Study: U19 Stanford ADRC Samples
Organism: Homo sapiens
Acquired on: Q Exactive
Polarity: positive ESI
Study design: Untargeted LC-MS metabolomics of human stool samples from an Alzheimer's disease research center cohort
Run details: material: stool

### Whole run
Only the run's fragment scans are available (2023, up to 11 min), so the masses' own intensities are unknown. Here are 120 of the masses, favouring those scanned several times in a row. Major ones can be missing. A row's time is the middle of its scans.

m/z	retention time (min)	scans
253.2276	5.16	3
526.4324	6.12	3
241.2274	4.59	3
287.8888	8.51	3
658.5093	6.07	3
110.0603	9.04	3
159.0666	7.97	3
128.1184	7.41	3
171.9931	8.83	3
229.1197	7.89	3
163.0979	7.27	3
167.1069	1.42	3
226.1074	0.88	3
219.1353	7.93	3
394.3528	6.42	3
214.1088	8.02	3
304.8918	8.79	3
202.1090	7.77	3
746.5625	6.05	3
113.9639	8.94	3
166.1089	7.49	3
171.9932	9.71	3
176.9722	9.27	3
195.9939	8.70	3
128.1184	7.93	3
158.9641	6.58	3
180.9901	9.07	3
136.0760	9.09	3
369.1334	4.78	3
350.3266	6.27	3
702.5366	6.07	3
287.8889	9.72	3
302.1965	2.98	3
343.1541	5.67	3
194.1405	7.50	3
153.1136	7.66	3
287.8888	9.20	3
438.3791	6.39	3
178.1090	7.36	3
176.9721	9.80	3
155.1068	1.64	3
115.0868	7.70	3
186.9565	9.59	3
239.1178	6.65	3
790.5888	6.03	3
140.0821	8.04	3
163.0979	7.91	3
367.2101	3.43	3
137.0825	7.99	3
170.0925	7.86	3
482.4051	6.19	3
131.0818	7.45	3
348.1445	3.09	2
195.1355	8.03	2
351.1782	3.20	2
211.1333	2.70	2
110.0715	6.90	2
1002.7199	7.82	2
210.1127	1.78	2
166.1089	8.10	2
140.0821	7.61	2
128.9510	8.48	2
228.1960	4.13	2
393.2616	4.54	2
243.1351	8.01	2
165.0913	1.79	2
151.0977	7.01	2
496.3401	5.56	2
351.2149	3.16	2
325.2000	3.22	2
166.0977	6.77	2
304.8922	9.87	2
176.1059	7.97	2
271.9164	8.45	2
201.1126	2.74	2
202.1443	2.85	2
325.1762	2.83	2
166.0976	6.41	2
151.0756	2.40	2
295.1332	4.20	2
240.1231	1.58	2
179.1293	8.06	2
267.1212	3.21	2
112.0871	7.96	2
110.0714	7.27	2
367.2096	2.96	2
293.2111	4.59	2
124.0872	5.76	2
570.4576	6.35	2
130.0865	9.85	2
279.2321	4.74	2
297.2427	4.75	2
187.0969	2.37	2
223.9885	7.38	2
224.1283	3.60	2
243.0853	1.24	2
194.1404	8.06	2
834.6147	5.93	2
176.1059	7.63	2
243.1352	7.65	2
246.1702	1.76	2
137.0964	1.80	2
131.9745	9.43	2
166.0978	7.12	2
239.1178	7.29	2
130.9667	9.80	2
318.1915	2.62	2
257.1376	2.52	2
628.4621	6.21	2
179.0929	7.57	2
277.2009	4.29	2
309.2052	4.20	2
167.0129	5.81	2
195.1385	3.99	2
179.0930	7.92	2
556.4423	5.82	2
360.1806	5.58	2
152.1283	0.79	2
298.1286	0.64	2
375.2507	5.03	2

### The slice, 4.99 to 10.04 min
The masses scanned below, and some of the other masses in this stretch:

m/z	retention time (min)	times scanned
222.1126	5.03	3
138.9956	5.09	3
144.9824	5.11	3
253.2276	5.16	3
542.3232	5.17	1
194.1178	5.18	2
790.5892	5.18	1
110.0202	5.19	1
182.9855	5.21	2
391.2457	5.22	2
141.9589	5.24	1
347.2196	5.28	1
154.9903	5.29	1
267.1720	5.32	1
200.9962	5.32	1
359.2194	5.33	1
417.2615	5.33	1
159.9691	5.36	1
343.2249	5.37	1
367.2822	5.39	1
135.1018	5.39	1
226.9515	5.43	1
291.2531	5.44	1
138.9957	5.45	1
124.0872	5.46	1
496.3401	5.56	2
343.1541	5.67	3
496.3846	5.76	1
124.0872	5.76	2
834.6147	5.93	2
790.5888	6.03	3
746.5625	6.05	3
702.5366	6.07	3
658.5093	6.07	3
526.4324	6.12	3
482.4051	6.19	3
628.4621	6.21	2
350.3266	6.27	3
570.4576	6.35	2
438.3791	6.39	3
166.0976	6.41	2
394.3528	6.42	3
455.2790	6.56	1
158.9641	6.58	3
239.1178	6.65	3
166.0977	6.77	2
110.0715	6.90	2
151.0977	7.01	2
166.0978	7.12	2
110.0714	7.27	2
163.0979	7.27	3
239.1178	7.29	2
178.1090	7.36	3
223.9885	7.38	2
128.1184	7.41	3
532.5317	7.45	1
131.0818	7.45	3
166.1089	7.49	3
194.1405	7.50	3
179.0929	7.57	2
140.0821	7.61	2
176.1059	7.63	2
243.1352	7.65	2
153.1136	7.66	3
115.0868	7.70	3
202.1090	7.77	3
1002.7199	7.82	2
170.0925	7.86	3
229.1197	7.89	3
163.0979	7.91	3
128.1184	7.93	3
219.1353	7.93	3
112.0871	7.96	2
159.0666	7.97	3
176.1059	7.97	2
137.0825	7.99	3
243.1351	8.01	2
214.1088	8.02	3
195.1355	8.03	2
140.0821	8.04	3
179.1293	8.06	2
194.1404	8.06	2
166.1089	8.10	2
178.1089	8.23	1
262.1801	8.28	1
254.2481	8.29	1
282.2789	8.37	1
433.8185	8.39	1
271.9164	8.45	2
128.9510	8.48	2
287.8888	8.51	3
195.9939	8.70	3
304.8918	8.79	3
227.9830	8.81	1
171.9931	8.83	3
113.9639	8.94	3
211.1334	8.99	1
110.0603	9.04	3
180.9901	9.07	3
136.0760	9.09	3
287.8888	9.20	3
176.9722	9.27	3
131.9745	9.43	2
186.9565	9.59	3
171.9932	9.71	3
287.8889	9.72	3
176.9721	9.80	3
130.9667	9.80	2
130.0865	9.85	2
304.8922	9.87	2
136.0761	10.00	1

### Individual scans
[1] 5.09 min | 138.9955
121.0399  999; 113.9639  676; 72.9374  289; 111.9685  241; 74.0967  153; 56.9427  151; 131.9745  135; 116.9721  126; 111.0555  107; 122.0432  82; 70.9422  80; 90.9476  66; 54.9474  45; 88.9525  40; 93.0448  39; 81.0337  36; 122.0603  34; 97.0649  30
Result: Reads as inorganic or metal-containing ion. Confidence 0.80.

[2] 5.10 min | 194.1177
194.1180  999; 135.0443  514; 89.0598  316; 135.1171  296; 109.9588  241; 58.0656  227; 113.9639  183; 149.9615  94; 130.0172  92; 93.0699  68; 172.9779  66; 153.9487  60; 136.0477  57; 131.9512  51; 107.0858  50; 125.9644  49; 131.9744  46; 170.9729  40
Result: Best ion formula, uncertain: C11H16NO2+. Confidence 0.52.
Possible structures (probability):
  (4-carboxyphenyl)methyl-trimethylazanium, C[N+](C)(C)Cc1ccc(C(=O)O)cc1 as [M]+: 0.25
  1,3-Benzodioxolylbutanamine, CCC(N)Cc1ccc2c(c1)OCO2 as [M+H]+: 0.08
  not listed: 0.67
Peak assignments:
  194.1180 C11H16NO2+ (precursor)
  135.1171 C10H15+ (loss of CHNO2)
  135.0443 C8H7O2+ (loss of C3H9N)
  107.0858 C8H11+ (loss of C3H5NO2)
  93.0699 C7H9+
  58.0656 C3H8N+

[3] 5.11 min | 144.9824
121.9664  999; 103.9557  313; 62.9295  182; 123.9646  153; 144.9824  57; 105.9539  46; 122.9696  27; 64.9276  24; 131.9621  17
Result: Reads as inorganic or metal-containing ion. Confidence 0.80.

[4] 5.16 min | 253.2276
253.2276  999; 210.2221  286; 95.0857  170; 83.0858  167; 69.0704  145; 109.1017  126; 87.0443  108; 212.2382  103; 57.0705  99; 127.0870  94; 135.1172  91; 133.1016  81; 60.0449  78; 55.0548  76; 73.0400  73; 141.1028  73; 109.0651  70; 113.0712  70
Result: Best ion formula, uncertain: C15H29N2O+. A better scan would help confirm this. Confidence 0.86.
Peak assignments:
  253.2276 C15H29N2O+ (precursor)
  210.2221 C14H28N+ (loss of HNCO)
  141.1028 C7H13N2O+
  135.1172 C10H15+
  133.1016 C10H13+
  127.0870 C6H11N2O+
  113.0712 C5H9N2O+
  109.1017 C8H13+
  109.0651 C7H9O+
  95.0857 C7H11+
  83.0858 C6H11+
  73.0400 C2H5N2O+
  69.0704 C5H9+
  60.0449 C2H6NO+
  57.0705 C4H9+
  55.0548 C4H7+

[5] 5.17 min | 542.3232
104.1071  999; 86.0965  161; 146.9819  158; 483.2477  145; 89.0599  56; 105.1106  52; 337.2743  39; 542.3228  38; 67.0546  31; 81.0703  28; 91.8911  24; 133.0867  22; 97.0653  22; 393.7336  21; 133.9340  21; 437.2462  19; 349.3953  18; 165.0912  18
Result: Likely formula C26H50NO7P ([M+Na]+, ion C26H50NNaO7P+). Confidence 0.95.
Peak assignments:
  542.3228 C26H50NNaO7P+ (precursor)
  483.2477 C23H41NaO7P+ (loss of C3H9N)
  146.9819 C2H5NaO4P+
  104.1071 C5H14NO+
  86.0965 C5H12N+

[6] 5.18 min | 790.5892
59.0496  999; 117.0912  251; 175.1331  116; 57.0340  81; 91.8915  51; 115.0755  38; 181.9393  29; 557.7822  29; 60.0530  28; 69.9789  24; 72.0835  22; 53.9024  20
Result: [M+NH4]+ of C39H80O14, probably CC(O)COC(C)COC(C)COC(C)COC(C)COC(C)COC(C)COC(C)COC(C)COC(C)COC(C)COC(C)COC(C)CO. Confidence 0.76. Likely class: Organooxygen compounds.
Possible structures for C39H80O14 [M+NH4]+ (probability):
  CC(O)COC(C)COC(C)COC(C)COC(C)COC(C)COC(C)COC(C)COC(C)COC(C)COC(C)COC(C)COC(C)CO: 0.76
  not listed: 0.24
Peak assignments:
  175.1331 C9H19O3+
  117.0912 C6H13O2+
  59.0496 C3H7O+
  57.0340 C3H5O+

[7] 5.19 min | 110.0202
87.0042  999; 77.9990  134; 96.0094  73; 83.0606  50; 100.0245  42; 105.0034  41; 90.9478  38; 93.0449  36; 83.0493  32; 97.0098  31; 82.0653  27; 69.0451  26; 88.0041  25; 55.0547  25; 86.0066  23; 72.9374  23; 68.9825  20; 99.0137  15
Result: Reads as inorganic or metal-containing ion. A better scan would help confirm this. Confidence 0.89.

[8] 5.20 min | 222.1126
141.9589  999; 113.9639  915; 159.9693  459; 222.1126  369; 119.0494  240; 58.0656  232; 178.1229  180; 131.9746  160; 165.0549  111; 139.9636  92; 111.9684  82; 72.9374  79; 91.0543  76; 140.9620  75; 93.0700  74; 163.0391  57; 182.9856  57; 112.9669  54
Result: Best ion formula, uncertain: C12H16NO3+. Much of the strong signal is not assigned to this ion.

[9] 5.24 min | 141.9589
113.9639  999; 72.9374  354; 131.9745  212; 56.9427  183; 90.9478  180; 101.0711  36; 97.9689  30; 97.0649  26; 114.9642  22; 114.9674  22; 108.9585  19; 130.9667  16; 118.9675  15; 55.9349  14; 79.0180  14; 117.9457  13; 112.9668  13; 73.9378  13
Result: Reads as inorganic or metal-containing ion. Confidence 0.80.

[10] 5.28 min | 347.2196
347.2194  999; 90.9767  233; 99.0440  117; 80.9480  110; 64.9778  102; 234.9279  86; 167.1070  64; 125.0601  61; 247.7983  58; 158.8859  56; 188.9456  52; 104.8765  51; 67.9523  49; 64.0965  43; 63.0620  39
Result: Best ion formula, uncertain: C19H32NaO4+. Another ion of the same compound would help confirm this.

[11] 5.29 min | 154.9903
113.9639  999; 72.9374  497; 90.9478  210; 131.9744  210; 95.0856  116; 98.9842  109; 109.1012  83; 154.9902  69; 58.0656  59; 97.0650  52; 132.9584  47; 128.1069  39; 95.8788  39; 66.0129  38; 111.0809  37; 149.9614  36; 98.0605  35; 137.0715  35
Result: Reads as inorganic or metal-containing ion. Confidence 0.80.

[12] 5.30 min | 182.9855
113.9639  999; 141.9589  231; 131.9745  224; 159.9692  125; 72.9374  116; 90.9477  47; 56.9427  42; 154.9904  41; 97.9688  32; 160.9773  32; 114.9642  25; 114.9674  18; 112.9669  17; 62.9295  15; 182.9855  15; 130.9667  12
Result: Reads as inorganic or metal-containing ion. Confidence 0.80.

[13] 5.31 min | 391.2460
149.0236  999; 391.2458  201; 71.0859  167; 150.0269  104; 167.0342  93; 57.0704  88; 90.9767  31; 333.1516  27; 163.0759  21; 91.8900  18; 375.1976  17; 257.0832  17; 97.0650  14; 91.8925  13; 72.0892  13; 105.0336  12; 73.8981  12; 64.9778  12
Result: Best ion formula, uncertain: C21H36NaO5+. Another ion of the same compound would help confirm this. Confidence 0.58.
Peak assignments:
  391.2458 C21H36NaO5+ (precursor)
  167.0342 C8H7O4+
  149.0236 C8H5O3+
  71.0859 C5H11+
  57.0704 C4H9+

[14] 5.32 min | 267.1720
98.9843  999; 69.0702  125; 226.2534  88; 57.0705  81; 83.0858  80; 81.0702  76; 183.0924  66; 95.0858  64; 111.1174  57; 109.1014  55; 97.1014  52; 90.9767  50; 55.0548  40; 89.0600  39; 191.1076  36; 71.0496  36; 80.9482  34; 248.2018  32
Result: Likely formula C12H27O4P ([M+H]+, ion C12H28O4P+). Confidence 0.81. Likely class: Organic phosphoric acids and derivatives.
Possible structures for C12H27O4P [M+H]+ (probability):
  Tributyl phosphate, CCCCOP(=O)(OCCCC)OCCCC: 0.25
  Triisobutyl phosphate, CC(C)COP(=O)(OCC(C)C)OCC(C)C: 0.05
  CCCCOP(=O)(CCC(C)O)OCCCC (in silico): 0.04
  not listed: 0.66
Peak assignments:
  111.1174 C8H15+
  109.1014 C8H13+
  98.9843 H4O4P+
  97.1014 C7H13+
  95.0858 C7H11+
  83.0858 C6H11+
  81.0702 C6H9+
  69.0702 C5H9+
  57.0705 C4H9+
  55.0548 C4H7+

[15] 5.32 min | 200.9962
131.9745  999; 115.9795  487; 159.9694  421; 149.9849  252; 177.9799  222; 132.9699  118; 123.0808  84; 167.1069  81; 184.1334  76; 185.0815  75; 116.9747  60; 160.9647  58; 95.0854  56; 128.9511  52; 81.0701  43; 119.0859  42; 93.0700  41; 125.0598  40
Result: Reads as inorganic or metal-containing ion. Confidence 0.80.

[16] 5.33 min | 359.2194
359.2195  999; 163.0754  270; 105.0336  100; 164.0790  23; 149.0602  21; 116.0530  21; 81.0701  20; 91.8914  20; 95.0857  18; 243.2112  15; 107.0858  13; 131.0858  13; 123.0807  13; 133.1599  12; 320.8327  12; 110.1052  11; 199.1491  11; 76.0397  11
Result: Best ion formula, uncertain: C20H32NaO4+. Confidence 0.81.
Peak assignments:
  359.2195 C20H32NaO4+ (precursor)
  243.2112 C18H27+
  199.1491 C15H19+
  163.0754 C10H11O2+
  149.0602 C9H9O2+
  131.0858 C10H11+
  123.0807 C8H11O+
  107.0858 C8H11+
  105.0336 C7H5O+
  95.0857 C7H11+
  81.0701 C6H9+

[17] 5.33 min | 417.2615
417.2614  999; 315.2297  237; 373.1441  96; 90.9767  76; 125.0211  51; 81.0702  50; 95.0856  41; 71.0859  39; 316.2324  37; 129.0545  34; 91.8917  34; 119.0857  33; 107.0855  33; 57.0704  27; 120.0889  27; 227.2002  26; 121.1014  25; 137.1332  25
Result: Best ion formula, uncertain: C23H38NaO5+. Confidence 0.73.
Peak assignments:
  417.2614 C23H38NaO5+ (precursor)
  315.2297 C19H32NaO2+
  227.2002 C14H27O2+
  137.1332 C10H17+
  129.0545 C6H9O3+
  125.0211 C4H6NaO3+
  121.1014 C9H13+
  119.0857 C9H11+
  107.0855 C8H11+
  95.0856 C7H11+
  81.0702 C6H9+
  71.0859 C5H11+
  57.0704 C4H9+

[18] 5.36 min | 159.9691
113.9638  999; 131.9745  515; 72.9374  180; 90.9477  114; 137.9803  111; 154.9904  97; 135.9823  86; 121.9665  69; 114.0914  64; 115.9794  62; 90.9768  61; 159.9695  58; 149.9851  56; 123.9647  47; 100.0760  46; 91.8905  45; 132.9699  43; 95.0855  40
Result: Reads as inorganic or metal-containing ion. Confidence 0.80.

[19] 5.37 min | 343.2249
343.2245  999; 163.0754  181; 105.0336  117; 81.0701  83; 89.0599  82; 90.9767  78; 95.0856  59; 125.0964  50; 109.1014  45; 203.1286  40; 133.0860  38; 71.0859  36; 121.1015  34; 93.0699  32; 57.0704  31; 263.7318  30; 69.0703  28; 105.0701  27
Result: Best ion formula, uncertain: C20H32NaO3+. Confidence 0.63.
Peak assignments:
  343.2245 C20H32NaO3+ (precursor)
  163.0754 C10H11O2+
  125.0964 C8H13O+
  121.1015 C9H13+
  109.1014 C8H13+
  105.0701 C8H9+
  105.0336 C7H5O+
  95.0856 C7H11+
  93.0699 C7H9+
  81.0701 C6H9+
  71.0859 C5H11+
  69.0703 C5H9+
  57.0704 C4H9+

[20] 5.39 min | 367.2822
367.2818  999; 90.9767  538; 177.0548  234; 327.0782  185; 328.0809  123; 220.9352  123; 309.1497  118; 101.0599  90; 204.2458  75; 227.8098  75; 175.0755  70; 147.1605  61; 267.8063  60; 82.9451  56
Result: Fragments with one fitting formula: 147.1605 C6H19N4+, 101.0599 C5H9O2+. No confident formula. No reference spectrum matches.

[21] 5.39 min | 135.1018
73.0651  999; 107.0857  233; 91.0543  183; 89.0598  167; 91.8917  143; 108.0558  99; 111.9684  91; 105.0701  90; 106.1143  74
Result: [M+H]+ of C6H14O3, probably 2-(2-Ethoxyethoxy)ethanol, CCOCCOCCO. Confidence 0.80. Likely class: Organooxygen compounds.
Possible structures for C6H14O3 [M+H]+ (probability):
  2-(2-Ethoxyethoxy)ethanol, CCOCCOCCO: 0.80
  not listed: 0.20
Peak assignments:
  89.0598 C4H9O2+ (loss of C2H6O)
  73.0651 C4H9O+ (loss of C2H6O2)

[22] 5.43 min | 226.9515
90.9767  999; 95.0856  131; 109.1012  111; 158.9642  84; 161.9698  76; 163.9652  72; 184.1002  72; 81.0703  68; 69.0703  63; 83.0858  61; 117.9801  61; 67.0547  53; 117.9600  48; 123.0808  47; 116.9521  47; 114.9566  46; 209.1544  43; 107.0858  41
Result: Reads as salt cluster ion. A better scan would help confirm this. Confidence 0.93.

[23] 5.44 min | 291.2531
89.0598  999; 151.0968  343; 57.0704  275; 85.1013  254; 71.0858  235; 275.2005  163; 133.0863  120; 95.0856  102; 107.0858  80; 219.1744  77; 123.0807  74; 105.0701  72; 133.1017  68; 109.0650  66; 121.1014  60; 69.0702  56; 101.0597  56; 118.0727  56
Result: Tentatively 2-[2-(2-decoxyethoxy)ethoxy]ethanol, CCCCCCCCCCOCCOCCOCCO or a related isomer (C16H34O4, [M+H]+). Confidence 0.51. Likely class: Organooxygen compounds.
Possible structures for C16H34O4 [M+H]+ (probability):
  2-[2-(2-decoxyethoxy)ethoxy]ethanol, CCCCCCCCCCOCCOCCOCCO: 0.43
  not listed: 0.57
Peak assignments:
  151.0968 C6H15O4+
  133.1017 C10H13+
  123.0807 C8H11O+
  121.1014 C9H13+
  109.0650 C7H9O+
  107.0858 C8H11+
  105.0701 C8H9+
  101.0597 C5H9O2+
  95.0856 C7H11+
  85.1013 C6H13+
  71.0858 C5H11+
  69.0702 C5H9+
  57.0704 C4H9+

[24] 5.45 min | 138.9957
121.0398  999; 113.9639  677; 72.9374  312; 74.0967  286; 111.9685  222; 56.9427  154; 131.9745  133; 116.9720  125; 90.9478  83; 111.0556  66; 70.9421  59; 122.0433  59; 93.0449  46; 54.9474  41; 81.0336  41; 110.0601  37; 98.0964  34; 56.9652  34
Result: Reads as inorganic or metal-containing ion. Confidence 0.80.

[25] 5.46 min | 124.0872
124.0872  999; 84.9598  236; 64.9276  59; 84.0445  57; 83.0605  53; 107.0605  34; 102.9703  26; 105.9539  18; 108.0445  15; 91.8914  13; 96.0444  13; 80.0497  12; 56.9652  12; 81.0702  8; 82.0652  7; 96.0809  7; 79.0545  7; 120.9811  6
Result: Best ion formula, uncertain: C6H10N3+. May be an in-source fragment.

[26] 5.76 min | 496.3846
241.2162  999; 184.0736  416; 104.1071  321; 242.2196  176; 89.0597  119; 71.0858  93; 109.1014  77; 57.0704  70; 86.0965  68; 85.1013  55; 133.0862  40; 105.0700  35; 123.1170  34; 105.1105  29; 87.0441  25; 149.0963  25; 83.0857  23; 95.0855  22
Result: Fragments with one fitting formula: 109.1014 C8H13+, 104.1071 C5H14NO+, 89.0597 C4H9O2+, 86.0965 C5H12N+, 85.1013 C6H13+, 71.0858 C5H11+, 57.0704 C4H9+. Commonly read as 104.1071 (choline), though other structures fit. No confident formula. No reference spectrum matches.

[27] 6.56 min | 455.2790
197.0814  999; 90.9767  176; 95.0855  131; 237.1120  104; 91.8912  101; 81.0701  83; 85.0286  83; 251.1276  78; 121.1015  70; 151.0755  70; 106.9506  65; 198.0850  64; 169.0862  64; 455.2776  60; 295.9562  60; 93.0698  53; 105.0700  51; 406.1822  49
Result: Fragments with one fitting formula: 121.1015 C9H13+, 105.0700 C8H9+, 95.0855 C7H11+, 93.0698 C7H9+, 85.0286 C4H5O2+, 81.0701 C6H9+. Tentative formulas, best first: C28H39O5+, score 0.44. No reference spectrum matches.

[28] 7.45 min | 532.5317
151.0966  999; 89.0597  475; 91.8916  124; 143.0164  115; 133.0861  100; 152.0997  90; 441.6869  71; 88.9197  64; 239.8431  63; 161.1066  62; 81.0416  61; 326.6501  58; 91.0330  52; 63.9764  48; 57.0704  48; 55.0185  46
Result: Fragments with one fitting formula: 133.0861 C6H13O3+, 89.0597 C4H9O2+. Commonly read as 89.0597 (polyethylene glycol unit), though other structures fit. No confident formula. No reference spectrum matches.

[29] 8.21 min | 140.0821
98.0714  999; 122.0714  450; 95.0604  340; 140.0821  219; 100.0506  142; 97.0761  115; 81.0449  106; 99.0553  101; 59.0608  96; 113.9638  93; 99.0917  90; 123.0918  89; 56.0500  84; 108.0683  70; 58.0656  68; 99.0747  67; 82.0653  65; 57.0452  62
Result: Ion formula C6H10N3O+; adduct and structure open. Confidence 0.99.
Peak assignments:
  140.0821 C6H10N3O+ (precursor)
  122.0714 C6H8N3+ (loss of H2O)
  100.0506 C3H6N3O+ (loss of C3H4)
  99.0553 C4H7N2O+ (loss of C2H3N)
  98.0714 C4H8N3+ (loss of C2H2O)
  97.0761 C5H9N2+ (loss of HNCO)
  95.0604 C5H7N2+ (loss of CH3NO)
  82.0653 C5H8N+ (loss of CH2N2O)
  81.0449 C4H5N2+ (loss of C2H5NO)
  59.0608 C2H7N2+ (loss of C4H3NO)
  58.0656 C3H8N+ (loss of C3H2N2O)
  57.0452 C2H5N2+ (loss of C4H5NO)
  56.0500 C3H6N+ (loss of C3H4N2O)

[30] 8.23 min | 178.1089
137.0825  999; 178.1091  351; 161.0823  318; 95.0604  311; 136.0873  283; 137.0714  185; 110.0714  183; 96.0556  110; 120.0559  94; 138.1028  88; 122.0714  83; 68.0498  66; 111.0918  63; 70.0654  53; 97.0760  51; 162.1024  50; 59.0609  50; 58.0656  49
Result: Ion formula C8H12N5+; adduct and structure open. Confidence 1.00.
Peak assignments:
  178.1091 C8H12N5+ (precursor)
  161.0823 C8H9N4+ (loss of NH3)
  138.1028 C7H12N3+ (loss of CN2)
  137.0825 C6H9N4+ (loss of C2H3N)
  136.0873 C7H10N3+ (loss of CH2N2)
  122.0714 C6H8N3+ (loss of C2H4N2)
  120.0559 C6H6N3+ (loss of C2H6N2)
  111.0918 C6H11N2+ (loss of C2HN3)
  110.0714 C5H8N3+ (loss of C3H4N2)
  97.0760 C5H9N2+ (loss of C3H3N3)
  96.0556 C4H6N3+ (loss of C4H6N2)
  95.0604 C5H7N2+ (loss of C3H5N3)
  70.0654 C4H8N+
  68.0498 C4H6N+
  59.0609 C2H7N2+
  58.0656 C3H8N+

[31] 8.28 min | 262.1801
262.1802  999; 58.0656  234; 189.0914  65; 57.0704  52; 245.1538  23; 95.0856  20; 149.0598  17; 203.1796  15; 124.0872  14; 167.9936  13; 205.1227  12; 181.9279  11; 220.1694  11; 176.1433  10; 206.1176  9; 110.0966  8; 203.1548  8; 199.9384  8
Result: Ion formula C16H24NO2+; adduct and structure open. Confidence 1.00.
Peak assignments:
  262.1802 C16H24NO2+ (precursor)
  245.1538 C16H21O2+ (loss of NH3)
  220.1694 C14H22NO+ (loss of C2H2O)
  205.1227 C13H17O2+ (loss of C3H7N)
  203.1796 C15H23+ (loss of CHNO2)
  189.0914 C12H13O2+ (loss of C4H11N)
  176.1433 C12H18N+ (loss of C4H6O2)
  149.0598 C9H9O2+
  95.0856 C7H11+
  58.0656 C3H8N+
  57.0704 C4H9+

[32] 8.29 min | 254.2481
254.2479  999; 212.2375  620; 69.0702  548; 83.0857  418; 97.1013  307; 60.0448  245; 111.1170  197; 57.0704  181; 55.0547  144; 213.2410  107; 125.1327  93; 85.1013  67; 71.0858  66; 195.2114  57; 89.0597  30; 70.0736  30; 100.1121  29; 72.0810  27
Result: Likely formula C16H31NO ([M+H]+, ion C16H32NO+). Confidence 0.82.
Peak assignments:
  254.2479 C16H32NO+ (precursor)
  212.2375 C14H30N+ (loss of C2H2O)
  195.2114 C14H27+ (loss of C2H5NO)
  125.1327 C9H17+
  111.1170 C8H15+
  100.1121 C6H14N+
  97.1013 C7H13+
  85.1013 C6H13+
  83.0857 C6H11+
  72.0810 C4H10N+
  71.0858 C5H11+
  69.0702 C5H9+
  60.0448 C2H6NO+
  57.0704 C4H9+
  55.0547 C4H7+

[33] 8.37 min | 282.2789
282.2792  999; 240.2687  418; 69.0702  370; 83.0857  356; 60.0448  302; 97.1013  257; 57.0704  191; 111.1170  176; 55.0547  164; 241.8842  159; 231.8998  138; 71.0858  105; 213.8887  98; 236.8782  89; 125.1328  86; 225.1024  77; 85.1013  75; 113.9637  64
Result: Ion formula C18H36NO+; adduct and structure open. Confidence 1.00.
Possible structures (probability):
  N-[(E)-hexadec-2-enyl]acetamide, CCCCCCCCCCCCCC=CCNC(C)=O as [M+H]+: 0.41
  N-[(2S,3R)-3-hydroxyhexadecan-2-yl]acetamide, CCCCCCCCCCCCCC(O)C(C)NC(C)=O as [M+H-H2O]+: 0.08
  not listed: 0.51
Peak assignments:
  282.2792 C18H36NO+ (precursor)
  240.2687 C16H34N+ (loss of C2H2O)
  125.1328 C9H17+
  111.1170 C8H15+
  97.1013 C7H13+
  85.1013 C6H13+
  83.0857 C6H11+
  71.0858 C5H11+
  69.0702 C5H9+
  60.0448 C2H6NO+
  57.0704 C4H9+
  55.0547 C4H7+

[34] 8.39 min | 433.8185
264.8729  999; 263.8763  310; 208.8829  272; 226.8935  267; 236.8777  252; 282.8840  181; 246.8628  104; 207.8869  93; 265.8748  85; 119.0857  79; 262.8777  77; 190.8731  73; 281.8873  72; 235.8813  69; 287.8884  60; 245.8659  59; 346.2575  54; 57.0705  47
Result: Reads as inorganic or metal-containing ion. Confidence 0.80.

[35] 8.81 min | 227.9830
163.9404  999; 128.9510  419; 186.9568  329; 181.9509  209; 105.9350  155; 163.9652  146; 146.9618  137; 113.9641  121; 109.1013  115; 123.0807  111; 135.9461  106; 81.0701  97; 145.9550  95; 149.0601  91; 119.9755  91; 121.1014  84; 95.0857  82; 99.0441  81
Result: Reads as inorganic or metal-containing ion. A better scan would help confirm this. Confidence 0.78.

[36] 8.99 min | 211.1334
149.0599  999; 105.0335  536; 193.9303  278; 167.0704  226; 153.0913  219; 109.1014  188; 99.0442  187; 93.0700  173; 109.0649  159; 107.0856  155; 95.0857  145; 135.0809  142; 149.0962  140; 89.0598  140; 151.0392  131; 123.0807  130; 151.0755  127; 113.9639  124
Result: Likely formula C12H18O3 ([M+H]+, ion C12H19O3+). Confidence 0.98.
Peak assignments:
  167.0704 C9H11O3+ (loss of C3H8)
  153.0913 C9H13O2+ (loss of C3H6O)
  151.0755 C9H11O2+ (loss of C3H8O)
  149.0962 C10H13O+ (loss of C2H6O2)
  149.0599 C9H9O2+
  135.0809 C9H11O+ (loss of C3H8O2)
  123.0807 C8H11O+ (loss of C4H8O2)
  109.1014 C8H13+
  109.0649 C7H9O+
  107.0856 C8H11+
  105.0335 C7H5O+
  99.0442 C5H7O2+
  95.0857 C7H11+
  93.0700 C7H9+

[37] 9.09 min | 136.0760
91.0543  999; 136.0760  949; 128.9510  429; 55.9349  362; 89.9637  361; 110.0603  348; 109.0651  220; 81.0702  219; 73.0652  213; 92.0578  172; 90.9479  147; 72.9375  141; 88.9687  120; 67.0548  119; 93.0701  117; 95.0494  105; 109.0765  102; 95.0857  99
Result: Ion formula C8H10NO+; adduct and structure open. Confidence 0.98.
Peak assignments:
  136.0760 C8H10NO+ (precursor)
  110.0603 C6H8NO+ (loss of C2H2)
  109.0651 C7H9O+ (loss of HCN)
  95.0494 C6H7O+ (loss of C2H3N)
  93.0701 C7H9+ (loss of HNCO)
  91.0543 C7H7+ (loss of CH3NO)
  81.0702 C6H9+ (loss of C2HNO)
  67.0548 C5H7+ (loss of C3H3NO)

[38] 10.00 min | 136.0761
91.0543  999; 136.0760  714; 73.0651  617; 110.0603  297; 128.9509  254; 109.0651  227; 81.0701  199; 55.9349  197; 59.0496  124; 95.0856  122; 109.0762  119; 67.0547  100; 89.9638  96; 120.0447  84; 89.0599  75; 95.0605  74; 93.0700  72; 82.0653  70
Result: Ion formula C8H10NO+; adduct and structure open. Confidence 0.98.
Peak assignments:
  136.0760 C8H10NO+ (precursor)
  120.0447 C7H6NO+ (loss of CH4)
  110.0603 C6H8NO+ (loss of C2H2)
  109.0651 C7H9O+ (loss of HCN)
  93.0700 C7H9+ (loss of HNCO)
  91.0543 C7H7+ (loss of CH3NO)
  82.0653 C5H8N+ (loss of C3H2O)
  81.0701 C6H9+ (loss of C2HNO)
  67.0547 C5H7+ (loss of C3H3NO)
  59.0496 C3H7O+ (loss of C5H3N)

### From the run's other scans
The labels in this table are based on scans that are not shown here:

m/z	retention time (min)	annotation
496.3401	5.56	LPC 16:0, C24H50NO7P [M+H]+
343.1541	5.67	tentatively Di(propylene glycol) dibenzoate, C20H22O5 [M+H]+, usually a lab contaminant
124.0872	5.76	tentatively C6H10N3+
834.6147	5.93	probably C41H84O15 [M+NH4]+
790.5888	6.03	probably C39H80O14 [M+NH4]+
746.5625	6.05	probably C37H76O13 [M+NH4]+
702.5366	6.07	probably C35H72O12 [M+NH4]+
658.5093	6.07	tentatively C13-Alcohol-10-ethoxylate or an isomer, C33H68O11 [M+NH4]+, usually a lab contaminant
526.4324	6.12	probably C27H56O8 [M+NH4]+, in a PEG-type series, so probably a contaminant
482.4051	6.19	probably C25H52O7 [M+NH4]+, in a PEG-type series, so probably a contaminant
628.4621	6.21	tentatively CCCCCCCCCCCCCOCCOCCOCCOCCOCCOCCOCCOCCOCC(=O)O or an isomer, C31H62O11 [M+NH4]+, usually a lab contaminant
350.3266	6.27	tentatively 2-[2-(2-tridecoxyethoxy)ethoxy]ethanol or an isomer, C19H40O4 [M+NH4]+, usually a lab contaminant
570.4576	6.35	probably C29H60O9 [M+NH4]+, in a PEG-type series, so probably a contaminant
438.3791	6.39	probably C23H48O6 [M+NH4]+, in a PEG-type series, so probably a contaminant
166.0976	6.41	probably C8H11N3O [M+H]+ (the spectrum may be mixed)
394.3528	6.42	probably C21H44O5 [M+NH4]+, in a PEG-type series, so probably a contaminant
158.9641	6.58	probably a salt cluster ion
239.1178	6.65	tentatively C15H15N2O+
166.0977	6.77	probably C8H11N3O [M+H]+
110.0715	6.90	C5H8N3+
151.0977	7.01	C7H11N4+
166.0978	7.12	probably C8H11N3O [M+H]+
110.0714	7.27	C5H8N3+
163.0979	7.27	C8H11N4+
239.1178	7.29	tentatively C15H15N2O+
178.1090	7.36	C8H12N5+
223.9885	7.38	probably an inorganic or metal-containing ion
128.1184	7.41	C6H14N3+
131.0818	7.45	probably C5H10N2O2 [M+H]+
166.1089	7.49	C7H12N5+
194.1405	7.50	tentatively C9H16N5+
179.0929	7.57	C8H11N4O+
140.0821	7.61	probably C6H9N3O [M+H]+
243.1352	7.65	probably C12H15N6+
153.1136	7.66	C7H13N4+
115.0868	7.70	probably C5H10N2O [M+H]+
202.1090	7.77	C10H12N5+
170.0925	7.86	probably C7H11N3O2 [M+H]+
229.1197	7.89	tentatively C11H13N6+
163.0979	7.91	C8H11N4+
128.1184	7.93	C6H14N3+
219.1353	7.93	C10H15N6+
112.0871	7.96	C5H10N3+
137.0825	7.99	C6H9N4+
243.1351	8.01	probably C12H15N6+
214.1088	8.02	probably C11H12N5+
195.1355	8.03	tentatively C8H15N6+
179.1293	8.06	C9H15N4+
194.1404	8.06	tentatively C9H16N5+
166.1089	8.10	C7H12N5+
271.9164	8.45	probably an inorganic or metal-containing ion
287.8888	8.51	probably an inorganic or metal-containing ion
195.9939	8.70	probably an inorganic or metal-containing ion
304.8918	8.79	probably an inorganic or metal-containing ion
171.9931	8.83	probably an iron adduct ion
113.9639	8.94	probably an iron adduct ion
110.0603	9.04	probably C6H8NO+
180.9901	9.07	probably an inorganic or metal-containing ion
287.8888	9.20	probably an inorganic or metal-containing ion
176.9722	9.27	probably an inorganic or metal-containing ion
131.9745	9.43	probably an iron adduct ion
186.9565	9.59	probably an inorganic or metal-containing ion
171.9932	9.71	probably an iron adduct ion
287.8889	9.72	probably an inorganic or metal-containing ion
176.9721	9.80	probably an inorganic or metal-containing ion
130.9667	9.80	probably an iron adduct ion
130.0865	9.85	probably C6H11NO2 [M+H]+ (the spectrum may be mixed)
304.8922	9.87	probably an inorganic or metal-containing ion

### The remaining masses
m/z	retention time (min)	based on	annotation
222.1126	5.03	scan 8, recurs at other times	tentatively C12H16NO3+ (the spectrum may be mixed) (perhaps background, or a peak's tail)
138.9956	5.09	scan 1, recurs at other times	probably an inorganic or metal-containing ion (perhaps background, or a peak's tail)
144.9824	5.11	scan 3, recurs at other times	probably an inorganic or metal-containing ion (perhaps background, or a peak's tail)
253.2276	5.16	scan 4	tentatively C15H29N2O+
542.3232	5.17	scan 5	probably C26H50NO7P [M+Na]+
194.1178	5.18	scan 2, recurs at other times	tentatively C11H16NO2+ (perhaps background, or a peak's tail)
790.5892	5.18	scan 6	likely CC(O)COC(C)COC(C)COC(C)COC(C)COC(C)COC(C)COC(C)COC(C)COC(C)COC(C)COC(C)COC(C)CO, C39H80O14 [M+NH4]+, usually a lab contaminant
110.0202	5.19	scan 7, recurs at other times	probably an inorganic or metal-containing ion (perhaps background, or a peak's tail)
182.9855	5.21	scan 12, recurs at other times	probably an inorganic or metal-containing ion (perhaps background, or a peak's tail)
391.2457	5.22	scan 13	tentatively C21H36NaO5+
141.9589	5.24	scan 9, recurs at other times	probably an inorganic or metal-containing ion (perhaps background, or a peak's tail)
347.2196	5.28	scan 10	tentatively C19H32NaO4+
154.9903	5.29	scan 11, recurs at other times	probably an inorganic or metal-containing ion (perhaps background, or a peak's tail)
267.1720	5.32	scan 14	probably C12H27O4P [M+H]+
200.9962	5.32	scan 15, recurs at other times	probably an inorganic or metal-containing ion (perhaps background, or a peak's tail)
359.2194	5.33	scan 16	tentatively C20H32NaO4+
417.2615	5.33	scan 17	tentatively C23H38NaO5+
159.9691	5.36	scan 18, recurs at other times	probably an inorganic or metal-containing ion (perhaps background, or a peak's tail)
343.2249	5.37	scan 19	tentatively C20H32NaO3+
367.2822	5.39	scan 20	no label
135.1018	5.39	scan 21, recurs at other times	likely 2-(2-Ethoxyethoxy)ethanol, C6H14O3 [M+H]+, usually a lab contaminant (perhaps background, or a peak's tail)
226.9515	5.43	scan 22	probably a salt cluster ion
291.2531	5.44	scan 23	tentatively 2-[2-(2-decoxyethoxy)ethoxy]ethanol or an isomer, C16H34O4 [M+H]+, usually a lab contaminant
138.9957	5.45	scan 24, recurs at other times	probably an inorganic or metal-containing ion (perhaps background, or a peak's tail)
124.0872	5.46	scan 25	tentatively C6H10N3+
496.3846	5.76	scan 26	no label
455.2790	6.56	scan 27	no label
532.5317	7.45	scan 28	no label
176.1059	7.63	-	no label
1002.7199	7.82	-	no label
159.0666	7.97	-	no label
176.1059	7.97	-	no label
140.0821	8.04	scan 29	C6H10N3O+
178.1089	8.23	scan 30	C8H12N5+
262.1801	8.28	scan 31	C16H24NO2+
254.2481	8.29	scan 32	probably C16H31NO [M+H]+
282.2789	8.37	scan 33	C18H36NO+
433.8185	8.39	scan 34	probably an inorganic or metal-containing ion
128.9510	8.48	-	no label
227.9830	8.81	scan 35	probably an inorganic or metal-containing ion
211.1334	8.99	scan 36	probably C12H18O3 [M+H]+
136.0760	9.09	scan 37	C8H10NO+
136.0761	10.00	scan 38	C8H10NO+